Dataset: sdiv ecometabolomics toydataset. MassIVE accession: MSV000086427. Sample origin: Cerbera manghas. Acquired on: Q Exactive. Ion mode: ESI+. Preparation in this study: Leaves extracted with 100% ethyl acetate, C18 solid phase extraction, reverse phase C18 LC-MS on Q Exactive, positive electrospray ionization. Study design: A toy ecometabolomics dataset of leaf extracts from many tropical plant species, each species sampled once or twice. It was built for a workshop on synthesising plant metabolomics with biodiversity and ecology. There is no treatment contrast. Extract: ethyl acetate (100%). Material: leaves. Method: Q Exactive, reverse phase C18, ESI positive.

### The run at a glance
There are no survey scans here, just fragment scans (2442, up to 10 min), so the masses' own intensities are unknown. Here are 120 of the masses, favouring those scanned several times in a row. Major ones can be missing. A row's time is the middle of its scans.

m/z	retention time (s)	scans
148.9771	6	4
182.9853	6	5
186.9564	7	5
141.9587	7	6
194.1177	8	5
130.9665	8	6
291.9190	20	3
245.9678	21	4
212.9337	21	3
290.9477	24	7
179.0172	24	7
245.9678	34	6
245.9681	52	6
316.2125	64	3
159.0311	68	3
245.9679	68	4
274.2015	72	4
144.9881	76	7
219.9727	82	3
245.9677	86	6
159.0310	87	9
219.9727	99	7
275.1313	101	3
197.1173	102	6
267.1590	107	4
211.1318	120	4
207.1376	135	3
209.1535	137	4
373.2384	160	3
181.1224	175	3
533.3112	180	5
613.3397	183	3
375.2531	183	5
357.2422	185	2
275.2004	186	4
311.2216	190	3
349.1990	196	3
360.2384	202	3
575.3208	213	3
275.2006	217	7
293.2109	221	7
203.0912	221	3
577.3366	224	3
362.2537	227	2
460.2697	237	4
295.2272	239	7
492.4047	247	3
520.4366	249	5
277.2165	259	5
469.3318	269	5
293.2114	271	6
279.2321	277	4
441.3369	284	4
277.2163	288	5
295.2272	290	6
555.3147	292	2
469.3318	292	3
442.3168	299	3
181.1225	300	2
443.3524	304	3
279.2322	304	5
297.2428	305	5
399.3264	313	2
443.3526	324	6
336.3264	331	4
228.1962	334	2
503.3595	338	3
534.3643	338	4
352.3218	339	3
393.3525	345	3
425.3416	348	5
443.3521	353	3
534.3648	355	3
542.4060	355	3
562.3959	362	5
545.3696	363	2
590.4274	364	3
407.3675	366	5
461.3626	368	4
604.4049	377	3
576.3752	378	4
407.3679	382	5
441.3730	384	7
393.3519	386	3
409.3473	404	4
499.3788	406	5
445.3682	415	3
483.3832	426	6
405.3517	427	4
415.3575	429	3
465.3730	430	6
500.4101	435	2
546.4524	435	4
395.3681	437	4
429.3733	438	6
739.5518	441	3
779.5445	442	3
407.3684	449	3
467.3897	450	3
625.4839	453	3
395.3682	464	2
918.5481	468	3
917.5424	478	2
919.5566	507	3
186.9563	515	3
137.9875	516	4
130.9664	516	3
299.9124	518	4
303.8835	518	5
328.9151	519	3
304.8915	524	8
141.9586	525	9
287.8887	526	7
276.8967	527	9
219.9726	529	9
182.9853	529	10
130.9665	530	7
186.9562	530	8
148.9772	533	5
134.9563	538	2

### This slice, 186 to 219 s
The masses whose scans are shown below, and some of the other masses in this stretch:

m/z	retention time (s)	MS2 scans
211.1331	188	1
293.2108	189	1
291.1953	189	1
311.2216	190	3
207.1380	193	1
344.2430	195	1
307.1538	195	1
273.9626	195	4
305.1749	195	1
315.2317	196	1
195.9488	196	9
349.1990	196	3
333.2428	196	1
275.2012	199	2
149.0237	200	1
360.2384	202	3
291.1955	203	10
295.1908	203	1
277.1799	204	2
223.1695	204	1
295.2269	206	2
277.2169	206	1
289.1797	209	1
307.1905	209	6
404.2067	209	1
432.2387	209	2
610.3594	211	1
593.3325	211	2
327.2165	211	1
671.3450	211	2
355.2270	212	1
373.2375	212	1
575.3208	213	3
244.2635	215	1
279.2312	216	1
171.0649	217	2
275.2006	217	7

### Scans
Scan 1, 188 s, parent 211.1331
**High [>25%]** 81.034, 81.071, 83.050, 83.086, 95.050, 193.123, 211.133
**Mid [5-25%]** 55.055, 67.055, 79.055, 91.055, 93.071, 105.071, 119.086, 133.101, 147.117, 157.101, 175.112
Composition C12H19O3+; not identified further. Confidence 1.00.
Fragment ions: 55.055: C4H7+ | 67.055: C5H7+ | 79.055: C6H7+ | 81.034: C5H5O+ | 81.071: C6H9+ | 83.050: C5H7O+ | 83.086: C6H11+ | 91.055: C7H7+ | 93.071: C7H9+ | 95.050: C6H7O+ | 105.071: C8H9+ | 119.086: C9H11+ loss of C3H8O3 | 157.101: C12H13+ loss of 3 H2O | 175.112: C12H15O+ loss of 2 H2O | 193.123: C12H17O2+ loss of H2O | 211.133: precursor

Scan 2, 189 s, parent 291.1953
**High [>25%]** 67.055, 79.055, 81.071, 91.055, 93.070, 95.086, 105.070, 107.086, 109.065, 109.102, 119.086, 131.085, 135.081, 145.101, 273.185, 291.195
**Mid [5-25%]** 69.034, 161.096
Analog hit: FA 18:3;O2 | [M+H-H2O]+ | delta -2.0157 | -H2. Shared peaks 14, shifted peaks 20. Ion formula C18H27O3+. The formula is firmer than the structure.
Fragment ions: 67.055: C5H7+ | 69.034: C4H5O+ | 79.055: C6H7+ | 81.071: C6H9+ | 91.055: C7H7+ | 93.070: C7H9+ | 95.086: C7H11+ | 105.070: C8H9+ | 107.086: C8H11+ | 109.065: C7H9O+ | 109.102: C8H13+ | 119.086: C9H11+ | 131.085: C10H11+ | 135.081: C9H11O+ | 145.101: C11H13+ | 161.096: C11H13O+ | 273.185: C18H25O2+ loss of H2O | 291.195: precursor

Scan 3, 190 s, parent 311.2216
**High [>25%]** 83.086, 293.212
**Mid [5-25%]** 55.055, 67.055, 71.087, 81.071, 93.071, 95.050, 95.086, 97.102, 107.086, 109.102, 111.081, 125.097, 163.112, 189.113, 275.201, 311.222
Composition C18H31O4+; not identified further. Confidence 1.00.
Fragment ions: 55.055: C4H7+ | 67.055: C5H7+ | 71.087: C5H11+ | 81.071: C6H9+ | 83.086: C6H11+ | 93.071: C7H9+ | 95.050: C6H7O+ | 95.086: C7H11+ | 97.102: C7H13+ | 107.086: C8H11+ | 109.102: C8H13+ | 111.081: C7H11O+ | 125.097: C8H13O+ | 163.112: C11H15O+ | 189.113: C9H17O4+ | 275.201: C18H27O2+ loss of 2 H2O | 293.212: C18H29O3+ loss of H2O | 311.222: precursor

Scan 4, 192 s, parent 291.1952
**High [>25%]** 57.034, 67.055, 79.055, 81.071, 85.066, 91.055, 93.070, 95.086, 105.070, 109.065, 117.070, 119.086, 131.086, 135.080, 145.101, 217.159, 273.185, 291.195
Composition C18H27O3+; not identified further. Confidence 1.00.
Fragment ions: 57.034: C3H5O+ | 67.055: C5H7+ | 79.055: C6H7+ | 81.071: C6H9+ | 85.066: C5H9O+ | 91.055: C7H7+ | 93.070: C7H9+ | 95.086: C7H11+ | 105.070: C8H9+ | 109.065: C7H9O+ | 117.070: C9H9+ | 119.086: C9H11+ | 131.086: C10H11+ | 135.080: C9H11O+ | 145.101: C11H13+ | 217.159: C15H21O+ loss of C3H6O2 | 273.185: C18H25O2+ loss of H2O | 291.195: precursor

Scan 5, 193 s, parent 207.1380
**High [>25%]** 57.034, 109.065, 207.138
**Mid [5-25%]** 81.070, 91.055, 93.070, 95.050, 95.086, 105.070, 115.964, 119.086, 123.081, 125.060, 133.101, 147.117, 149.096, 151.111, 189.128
Composition C13H19O2+; not identified further. Confidence 1.00.
Fragment ions: 57.034: C3H5O+ | 81.070: C6H9+ | 91.055: C7H7+ | 93.070: C7H9+ | 95.050: C6H7O+ | 95.086: C7H11+ | 105.070: C8H9+ | 109.065: C7H9O+ loss of C6H10O | 119.086: C9H11+ loss of C4H8O2 | 123.081: C8H11O+ loss of C5H8O | 125.060: C7H9O2+ loss of C6H10 | 149.096: C10H13O+ loss of C3H6O | 151.111: C10H15O+ loss of C3H4O | 189.128: C13H17O+ loss of H2O | 207.138: precursor

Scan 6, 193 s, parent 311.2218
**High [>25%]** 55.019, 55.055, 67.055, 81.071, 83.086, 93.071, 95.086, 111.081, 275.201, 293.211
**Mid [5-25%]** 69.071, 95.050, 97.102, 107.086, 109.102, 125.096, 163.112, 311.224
Composition C18H31O4+; not identified further. Confidence 1.00.
Fragment ions: 55.019: C3H3O+ | 55.055: C4H7+ | 67.055: C5H7+ | 69.071: C5H9+ | 81.071: C6H9+ | 83.086: C6H11+ | 93.071: C7H9+ | 95.050: C6H7O+ | 95.086: C7H11+ | 97.102: C7H13+ | 107.086: C8H11+ | 109.102: C8H13+ | 111.081: C7H11O+ | 125.096: C8H13O+ | 163.112: C11H15O+ | 275.201: C18H27O2+ loss of 2 H2O | 293.211: C18H29O3+ loss of H2O | 311.224: precursor

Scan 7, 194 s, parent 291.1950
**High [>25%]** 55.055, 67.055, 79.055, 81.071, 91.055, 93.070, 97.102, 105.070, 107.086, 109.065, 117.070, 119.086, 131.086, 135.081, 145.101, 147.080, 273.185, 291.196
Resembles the [M+H-2H2O]+ spectrum of FA 18:2;O3 (m/z 293.2111); the precursor differs by -H2. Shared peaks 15, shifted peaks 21. That gives C18H27O3+. The formula is firmer than the structure.
Fragment ions: 55.055: C4H7+ | 67.055: C5H7+ | 79.055: C6H7+ | 81.071: C6H9+ | 91.055: C7H7+ | 93.070: C7H9+ | 97.102: C7H13+ | 105.070: C8H9+ | 107.086: C8H11+ | 109.065: C7H9O+ | 117.070: C9H9+ | 119.086: C9H11+ | 131.086: C10H11+ | 135.081: C9H11O+ | 145.101: C11H13+ | 147.080: C10H11O+ | 273.185: C18H25O2+ loss of H2O | 291.196: precursor

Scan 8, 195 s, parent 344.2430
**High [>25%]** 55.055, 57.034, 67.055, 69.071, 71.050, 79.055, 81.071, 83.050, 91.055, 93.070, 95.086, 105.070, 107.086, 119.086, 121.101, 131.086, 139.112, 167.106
Ion C18H34NO5+, likely [M+NH4]+ of C18H30O5; structure open. Confidence 0.97.
Fragment ions: 55.055: C4H7+ | 57.034: C3H5O+ | 67.055: C5H7+ | 69.071: C5H9+ | 71.050: C4H7O+ | 79.055: C6H7+ | 81.071: C6H9+ | 83.050: C5H7O+ | 91.055: C7H7+ | 93.070: C7H9+ | 95.086: C7H11+ | 105.070: C8H9+ | 107.086: C8H11+ | 119.086: C9H11+ | 131.086: C10H11+ | 139.112: C9H15O+ | 167.106: C10H15O2+

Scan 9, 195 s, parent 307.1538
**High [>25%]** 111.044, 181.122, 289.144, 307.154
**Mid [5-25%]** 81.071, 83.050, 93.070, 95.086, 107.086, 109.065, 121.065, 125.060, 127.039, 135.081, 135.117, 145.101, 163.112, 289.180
Ion C17H23O5+, likely [M+H]+ of C17H22O5; structure open. Confidence 0.75.
Fragment ions: 81.071: C6H9+ | 83.050: C5H7O+ | 93.070: C7H9+ | 95.086: C7H11+ | 107.086: C8H11+ | 109.065: C7H9O+ | 111.044: C6H7O2+ | 121.065: C8H9O+ | 125.060: C7H9O2+ | 127.039: C6H7O3+ | 135.081: C9H11O+ | 145.101: C11H13+ | 163.112: C11H15O+ | 181.122: C11H17O2+ | 289.144: C17H21O4+ loss of H2O | 307.154: precursor

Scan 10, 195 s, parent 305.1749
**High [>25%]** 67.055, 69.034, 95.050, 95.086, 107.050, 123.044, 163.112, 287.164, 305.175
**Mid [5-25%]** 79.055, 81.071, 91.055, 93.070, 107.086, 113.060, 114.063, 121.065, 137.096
Composition C18H25O4+; not identified further. Confidence 1.00.
Fragment ions: 67.055: C5H7+ | 69.034: C4H5O+ | 79.055: C6H7+ | 81.071: C6H9+ | 91.055: C7H7+ | 93.070: C7H9+ | 95.050: C6H7O+ | 95.086: C7H11+ | 107.050: C7H7O+ | 107.086: C8H11+ | 113.060: C6H9O2+ | 121.065: C8H9O+ | 123.044: C7H7O2+ | 137.096: C9H13O+ | 163.112: C11H15O+ | 287.164: C18H23O3+ loss of H2O | 305.175: precursor

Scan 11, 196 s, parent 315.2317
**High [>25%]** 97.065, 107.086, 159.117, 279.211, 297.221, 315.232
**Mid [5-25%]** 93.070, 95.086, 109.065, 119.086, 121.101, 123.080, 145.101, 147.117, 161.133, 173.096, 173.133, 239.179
Composition C21H31O2+; not identified further. Confidence 1.00.
Fragment ions: 93.070: C7H9+ | 95.086: C7H11+ | 97.065: C6H9O+ | 107.086: C8H11+ | 109.065: C7H9O+ | 119.086: C9H11+ | 123.080: C8H11O+ | 145.101: C11H13+ | 159.117: C12H15+ | 161.133: C12H17+ | 173.096: C12H13O+ | 173.133: C13H17+ | 239.179: C18H23+ loss of C3H8O2 | 279.211: C21H27+ loss of 2 H2O | 297.221: C21H29O+ loss of H2O | 315.232: precursor

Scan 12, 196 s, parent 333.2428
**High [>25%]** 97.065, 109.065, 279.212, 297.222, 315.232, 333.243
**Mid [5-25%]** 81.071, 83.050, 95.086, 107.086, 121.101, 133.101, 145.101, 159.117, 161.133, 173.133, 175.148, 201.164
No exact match. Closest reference: 9-acetyl-17-hydroxy-10,14-dimethyl-20-oxahexacyclo[11.9.0.0<2,10>.0<4,9>.0<14, 19>.0<19,21>]docosane, CC(=O)C12CCCCC1CC1C3CC4OC45CC(O)CCC5(C)C3CCC12C ([M+H]+ 387.2894), shifted by -54.0470 (-C4H6). (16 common, 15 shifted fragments) Ion C21H33O3+, neutral C21H32O3. Treat the relationship as a lead only.
Fragment ions: 81.071: C6H9+ | 95.086: C7H11+ | 97.065: C6H9O+ | 107.086: C8H11+ | 145.101: C11H13+ | 159.117: C12H15+ | 161.133: C12H17+ | 173.133: C13H17+ | 175.148: C13H19+ | 201.164: C15H21+ | 279.212: C21H27+ loss of 3 H2O | 297.222: C21H29O+ loss of 2 H2O | 315.232: C21H31O2+ loss of H2O | 333.243: precursor

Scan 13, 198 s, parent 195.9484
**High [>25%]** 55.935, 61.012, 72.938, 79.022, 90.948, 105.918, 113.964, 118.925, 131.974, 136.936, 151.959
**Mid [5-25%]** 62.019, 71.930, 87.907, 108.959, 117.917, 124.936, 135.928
Likely inorganic or metal-containing ion. Confidence 0.80.

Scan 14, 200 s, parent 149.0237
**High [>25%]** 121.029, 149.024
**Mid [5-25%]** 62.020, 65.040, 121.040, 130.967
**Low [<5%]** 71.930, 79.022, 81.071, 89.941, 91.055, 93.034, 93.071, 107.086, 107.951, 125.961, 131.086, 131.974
Composition C8H5O3+; not identified further.

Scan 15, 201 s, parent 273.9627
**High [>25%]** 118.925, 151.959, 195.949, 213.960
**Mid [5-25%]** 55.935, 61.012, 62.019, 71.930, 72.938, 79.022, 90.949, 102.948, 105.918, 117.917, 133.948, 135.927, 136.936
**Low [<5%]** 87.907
Likely inorganic or metal-containing ion. Confidence 0.80.

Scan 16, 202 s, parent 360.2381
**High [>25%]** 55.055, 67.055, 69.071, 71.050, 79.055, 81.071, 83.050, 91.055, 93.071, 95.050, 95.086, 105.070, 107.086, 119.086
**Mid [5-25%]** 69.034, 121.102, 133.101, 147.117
Composition C18H34NO6+; not identified further. Confidence 1.00.
Fragment ions: 55.055: C4H7+ | 67.055: C5H7+ | 69.034: C4H5O+ | 69.071: C5H9+ | 71.050: C4H7O+ | 79.055: C6H7+ | 81.071: C6H9+ | 83.050: C5H7O+ | 91.055: C7H7+ | 93.071: C7H9+ | 95.050: C6H7O+ | 95.086: C7H11+ | 105.070: C8H9+ | 107.086: C8H11+ | 119.086: C9H11+

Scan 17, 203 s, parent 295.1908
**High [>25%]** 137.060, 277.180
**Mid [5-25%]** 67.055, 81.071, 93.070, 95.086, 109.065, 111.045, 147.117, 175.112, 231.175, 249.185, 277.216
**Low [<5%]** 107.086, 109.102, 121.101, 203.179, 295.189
Ion C17H27O4+, likely [M+H]+ of C17H26O4; structure open. Confidence 0.83.
Fragment ions: 67.055: C5H7+ | 81.071: C6H9+ | 93.070: C7H9+ | 95.086: C7H11+ | 107.086: C8H11+ | 109.065: C7H9O+ | 109.102: C8H13+ | 111.045: C6H7O2+ | 137.060: C8H9O2+ | 175.112: C12H15O+ | 203.179: C15H23+ loss of C2H4O4 | 231.175: C16H23O+ loss of CH2O2 + H2O | 249.185: C16H25O2+ loss of CH2O2 | 277.180: C17H25O3+ loss of H2O | 295.189: precursor

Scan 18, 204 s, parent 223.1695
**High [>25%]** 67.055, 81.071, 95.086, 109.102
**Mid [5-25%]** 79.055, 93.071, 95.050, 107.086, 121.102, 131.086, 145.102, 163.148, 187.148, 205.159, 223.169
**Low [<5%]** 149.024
Composition C14H23O2+; not identified further. Confidence 1.00.
Fragment ions: 67.055: C5H7+ | 79.055: C6H7+ | 81.071: C6H9+ | 93.071: C7H9+ | 95.050: C6H7O+ | 95.086: C7H11+ | 107.086: C8H11+ | 109.102: C8H13+ | 145.102: C11H13+ | 163.148: C12H19+ loss of C2H4O2 | 187.148: C14H19+ loss of 2 H2O | 205.159: C14H21O+ loss of H2O | 223.169: precursor

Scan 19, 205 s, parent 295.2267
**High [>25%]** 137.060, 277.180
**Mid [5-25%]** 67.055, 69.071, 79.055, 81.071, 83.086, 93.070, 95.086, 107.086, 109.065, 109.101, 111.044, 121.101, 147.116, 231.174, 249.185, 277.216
Composition C18H31O3+; not identified further. Confidence 1.00.
Fragment ions: 67.055: C5H7+ | 69.071: C5H9+ | 79.055: C6H7+ | 81.071: C6H9+ | 83.086: C6H11+ | 93.070: C7H9+ | 95.086: C7H11+ | 107.086: C8H11+ | 109.065: C7H9O+ | 109.101: C8H13+ | 111.044: C6H7O2+ | 137.060: C8H9O2+ | 231.174: C16H23O+ | 249.185: C16H25O2+ loss of C2H6O | 277.216: C18H29O2+ loss of H2O

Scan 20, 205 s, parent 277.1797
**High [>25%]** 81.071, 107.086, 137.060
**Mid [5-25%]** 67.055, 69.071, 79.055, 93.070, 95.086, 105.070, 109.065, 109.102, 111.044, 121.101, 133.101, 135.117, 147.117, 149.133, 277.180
Appears at about the same time as scan 17, and the two masses fit one molecule, C17H26O4, as [M+H]+ there and [M+H-H2O]+ here. The ion is then C17H25O3+.
Fragment ions: 67.055: C5H7+ | 69.071: C5H9+ | 79.055: C6H7+ | 81.071: C6H9+ | 93.070: C7H9+ | 95.086: C7H11+ | 105.070: C8H9+ | 107.086: C8H11+ | 109.065: C7H9O+ | 109.102: C8H13+ | 111.044: C6H7O2+ | 137.060: C8H9O2+ | 149.133: C11H17+ | 277.180: precursor

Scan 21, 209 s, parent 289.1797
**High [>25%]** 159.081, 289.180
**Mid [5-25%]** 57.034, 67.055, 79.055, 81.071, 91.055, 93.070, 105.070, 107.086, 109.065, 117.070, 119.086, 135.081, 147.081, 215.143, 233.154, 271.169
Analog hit: FA 18:4;O | [M+H-H2O]+ | delta +13.9793 | +O -H2. 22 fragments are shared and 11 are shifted. Ion formula C18H25O3+. The scaffold is a hypothesis.
Fragment ions: 57.034: C3H5O+ | 67.055: C5H7+ | 79.055: C6H7+ | 81.071: C6H9+ | 91.055: C7H7+ | 93.070: C7H9+ | 105.070: C8H9+ | 107.086: C8H11+ | 109.065: C7H9O+ | 117.070: C9H9+ | 119.086: C9H11+ | 135.081: C9H11O+ | 147.081: C10H11O+ | 159.081: C11H11O+ | 233.154: C15H21O2+ loss of C3H4O | 271.169: C18H23O2+ loss of H2O | 289.180: precursor

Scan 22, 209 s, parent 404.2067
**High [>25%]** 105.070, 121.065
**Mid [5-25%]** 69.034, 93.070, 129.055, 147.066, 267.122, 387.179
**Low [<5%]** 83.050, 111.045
Ion C22H30NO6+, likely [M+NH4]+ of C22H26O6; structure open. Confidence 0.98.
Chance of each structure for C22H26O6 [M+NH4]+: Cc1ccc(C2OC3COC(c4ccc(C)cc4)OC3C(C(O)CO)O2)cc1, p=47% | Cc1ccc(C2OCC(C(O)C(O)C3COC(c4ccc(C)cc4)O3)O2)cc1, p=9% | Cc1ccccc1C1OC2COC(c3ccccc3C)OC2C(C(O)CO)O1, p=4% | Cc1ccc(C2OCC(C3OC(c4ccc(C)cc4)OC3C(O)CO)O2)cc1, p=3% | other, p=37%
Fragment ions: 69.034: C4H5O+ | 83.050: C5H7O+ | 93.070: C7H9+ | 105.070: C8H9+ | 111.045: C6H7O2+ | 121.065: C8H9O+ | 129.055: C6H9O3+ | 147.066: C6H11O4+ | 267.122: C14H19O5+ | 387.179: C22H27O6+ loss of NH3

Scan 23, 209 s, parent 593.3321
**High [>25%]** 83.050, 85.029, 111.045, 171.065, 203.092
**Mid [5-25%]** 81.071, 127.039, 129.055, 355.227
Ion C32H49O10+, likely [M+H]+ of C32H48O10; structure open. Confidence 0.98. Class: Steroids and steroid derivatives.
Chance of each structure for C32H48O10 [M+H]+: COC1C(O)C(C)OC(OC2CCC3(C)C(CCC4C3CCC35COC6(COC(=O)C6)C3CCC45O)C2)C1OC(C)=O, p=5% | COC1C(O)C(C)OC(OC2CCC3(C)C(CCC4C3CCC3(C)C(C5=CC(=O)OC5)C(O)CC43O)C2)C1OC(C)=O (in silico), p=5% | other, p=90%
Fragment ions: 81.071: C6H9+ | 83.050: C5H7O+ | 85.029: C4H5O2+ | 111.045: C6H7O2+ | 127.039: C6H7O3+ | 129.055: C6H9O3+ | 171.065: C8H11O4+ | 203.092: C9H15O5+ | 355.227: C23H31O3+

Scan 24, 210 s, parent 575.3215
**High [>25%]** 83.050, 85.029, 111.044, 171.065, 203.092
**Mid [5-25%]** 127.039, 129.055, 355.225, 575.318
Comes out with scan 23, and together they fit one molecule, C32H48O10, as [M+H]+ there and [M+H-H2O]+ here. So this ion is probably C32H47O9+.
Fragment ions: 83.050: C5H7O+ | 85.029: C4H5O2+ | 111.044: C6H7O2+ | 127.039: C6H7O3+ | 129.055: C6H9O3+ | 171.065: C8H11O4+ | 203.092: C9H15O5+ | 575.318: precursor

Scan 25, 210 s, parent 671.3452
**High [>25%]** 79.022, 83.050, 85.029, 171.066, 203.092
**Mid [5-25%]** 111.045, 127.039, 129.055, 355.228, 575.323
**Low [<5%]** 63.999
Fragments with one fitting formula: 111.045 C6H7O2+, 85.029 C4H5O2+, 83.050 C5H7O+.

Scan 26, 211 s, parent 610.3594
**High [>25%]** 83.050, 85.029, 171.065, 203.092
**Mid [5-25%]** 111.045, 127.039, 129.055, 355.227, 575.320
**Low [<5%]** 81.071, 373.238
Elutes with scan 23, and together they fit one molecule, C32H48O10, as [M+H]+ there and [M+NH4]+ here. That would make the ion C32H52NO10+.
Fragment ions: 81.071: C6H9+ | 83.050: C5H7O+ | 85.029: C4H5O2+ | 111.045: C6H7O2+ | 127.039: C6H7O3+ | 129.055: C6H9O3+ | 171.065: C8H11O4+ | 203.092: C9H15O5+ | 355.227: C23H31O3+ | 373.238: C23H33O4+

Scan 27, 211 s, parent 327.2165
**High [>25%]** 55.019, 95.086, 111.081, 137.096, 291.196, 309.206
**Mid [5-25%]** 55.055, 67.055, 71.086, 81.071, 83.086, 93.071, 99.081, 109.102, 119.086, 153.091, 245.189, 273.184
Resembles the [M+H-H2O]+ spectrum of FA 18:2;O3 (m/z 311.2217); the precursor differs by +O. 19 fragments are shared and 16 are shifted. Ion formula C18H31O5+. The scaffold is a hypothesis.
Fragment ions: 55.055: C4H7+ | 67.055: C5H7+ | 81.071: C6H9+ | 83.086: C6H11+ | 93.071: C7H9+ | 95.086: C7H11+ | 99.081: C6H11O+ | 109.102: C8H13+ | 111.081: C7H11O+ | 119.086: C9H11+ | 137.096: C9H13O+ | 153.091: C9H13O2+ | 245.189: C17H25O+ | 291.196: C18H27O3+ loss of 2 H2O | 309.206: C18H29O4+ loss of H2O

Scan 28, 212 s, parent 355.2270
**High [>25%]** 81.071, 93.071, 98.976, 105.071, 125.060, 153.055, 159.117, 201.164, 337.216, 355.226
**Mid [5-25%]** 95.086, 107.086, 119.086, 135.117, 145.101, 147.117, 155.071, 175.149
Composition C23H31O3+; not identified further. Confidence 1.00.
Fragment ions: 81.071: C6H9+ | 93.071: C7H9+ | 95.086: C7H11+ | 105.071: C8H9+ | 107.086: C8H11+ | 119.086: C9H11+ | 125.060: C7H9O2+ | 145.101: C11H13+ | 153.055: C8H9O3+ | 155.071: C8H11O3+ | 159.117: C12H15+ | 175.149: C13H19+ | 201.164: C15H21+ | 337.216: C23H29O2+ loss of H2O | 355.226: precursor

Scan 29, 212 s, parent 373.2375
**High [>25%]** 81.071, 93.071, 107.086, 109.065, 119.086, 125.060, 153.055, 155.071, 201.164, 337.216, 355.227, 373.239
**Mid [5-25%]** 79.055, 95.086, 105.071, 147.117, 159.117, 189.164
Composition C23H33O4+; not identified further. Confidence 1.00.
Fragment ions: 79.055: C6H7+ | 81.071: C6H9+ | 93.071: C7H9+ | 95.086: C7H11+ | 105.071: C8H9+ | 107.086: C8H11+ | 109.065: C7H9O+ | 119.086: C9H11+ | 125.060: C7H9O2+ | 153.055: C8H9O3+ | 155.071: C8H11O3+ | 159.117: C12H15+ | 189.164: C14H21+ | 201.164: C15H21+ | 337.216: C23H29O2+ loss of 2 H2O | 355.227: C23H31O3+ loss of H2O | 373.239: precursor

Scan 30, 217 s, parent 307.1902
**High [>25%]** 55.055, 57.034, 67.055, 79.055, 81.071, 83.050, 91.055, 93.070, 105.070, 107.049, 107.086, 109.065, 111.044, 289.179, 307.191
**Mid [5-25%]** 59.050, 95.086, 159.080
A weak lead: FA 18:5;O2, C18H26O4, [M+H]+. Confidence 0.51.
Fragment ions: 55.055: C4H7+ | 57.034: C3H5O+ | 59.050: C3H7O+ | 67.055: C5H7+ | 79.055: C6H7+ | 81.071: C6H9+ | 83.050: C5H7O+ | 91.055: C7H7+ | 93.070: C7H9+ | 95.086: C7H11+ | 105.070: C8H9+ | 107.049: C7H7O+ | 107.086: C8H11+ | 109.065: C7H9O+ | 111.044: C6H7O2+ | 159.080: C11H11O+ | 289.179: C18H25O3+ loss of H2O | 307.191: precursor

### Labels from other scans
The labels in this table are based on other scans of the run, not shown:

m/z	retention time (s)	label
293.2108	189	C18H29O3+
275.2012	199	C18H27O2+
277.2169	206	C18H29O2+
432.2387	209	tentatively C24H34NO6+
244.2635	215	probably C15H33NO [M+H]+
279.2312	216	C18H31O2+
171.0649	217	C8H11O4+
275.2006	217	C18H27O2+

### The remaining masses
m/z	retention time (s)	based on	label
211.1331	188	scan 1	C12H19O3+
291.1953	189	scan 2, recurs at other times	C18H27O3+ (perhaps background, or a peak's tail)
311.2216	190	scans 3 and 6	C18H31O4+
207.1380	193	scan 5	C13H19O2+
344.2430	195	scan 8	probably C18H30O5 [M+NH4]+
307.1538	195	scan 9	probably C17H22O5 [M+H]+
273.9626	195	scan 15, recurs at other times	probably an inorganic or metal-containing ion (perhaps background, or a peak's tail)
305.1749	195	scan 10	C18H25O4+
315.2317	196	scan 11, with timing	probably [M+H-H2O]+ of the molecule that gives 333.2428 (C21H32O3)
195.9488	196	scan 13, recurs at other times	probably an inorganic or metal-containing ion (perhaps background, or a peak's tail)
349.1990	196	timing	probably [M+Na]+ of the molecule that gives 344.2430 (C18H30O5)
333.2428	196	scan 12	probably C21H32O3 [M+H]+
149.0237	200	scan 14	probably C8H5O3+
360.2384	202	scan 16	C18H34NO6+
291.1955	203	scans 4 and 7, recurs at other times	C18H27O3+ (perhaps background, or a peak's tail)
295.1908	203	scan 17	probably C17H26O4 [M+H]+
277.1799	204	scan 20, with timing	probably [M+H-H2O]+ of the molecule that gives 295.1908 (C17H26O4)
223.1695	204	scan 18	C14H23O2+
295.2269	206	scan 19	C18H31O3+
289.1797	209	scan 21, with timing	probably [M+H-H2O]+ of the molecule that gives 307.1905 (tentatively FA 18:5;O2)
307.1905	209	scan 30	tentatively FA 18:5;O2, C18H26O4 [M+H]+
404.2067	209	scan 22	probably C22H26O6 [M+NH4]+
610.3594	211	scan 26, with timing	probably [M+NH4]+ of the molecule that gives 593.3325 (C32H48O10)
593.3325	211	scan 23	probably C32H48O10 [M+H]+
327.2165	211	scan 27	C18H31O5+
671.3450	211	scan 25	unknown
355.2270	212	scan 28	C23H31O3+
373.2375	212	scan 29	C23H33O4+
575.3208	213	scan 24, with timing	probably [M+H-H2O]+ of the molecule that gives 593.3325 (C32H48O10)

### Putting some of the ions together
- At 195 s, 2 masses probably come from one molecule, C18H30O5: 344.2430 [M+NH4]+ and 349.1990 [M+Na]+.
- At 196 s, 2 masses probably come from one molecule, C21H32O3: 333.2428 [M+H]+ and 315.2317 [M+H-H2O]+.
- At 203 s, 2 masses probably come from one molecule, C17H26O4: 295.1908 [M+H]+ and 277.1799 [M+H-H2O]+.
- At 209 s, 2 masses probably come from one molecule, tentatively FA 18:5;O2 (C18H26O4): 307.1905 [M+H]+ and 289.1797 [M+H-H2O]+.
- At 211 s, 3 masses probably come from one molecule, C32H48O10: 593.3325 [M+H]+, 610.3594 [M+NH4]+ and 575.3208 [M+H-H2O]+.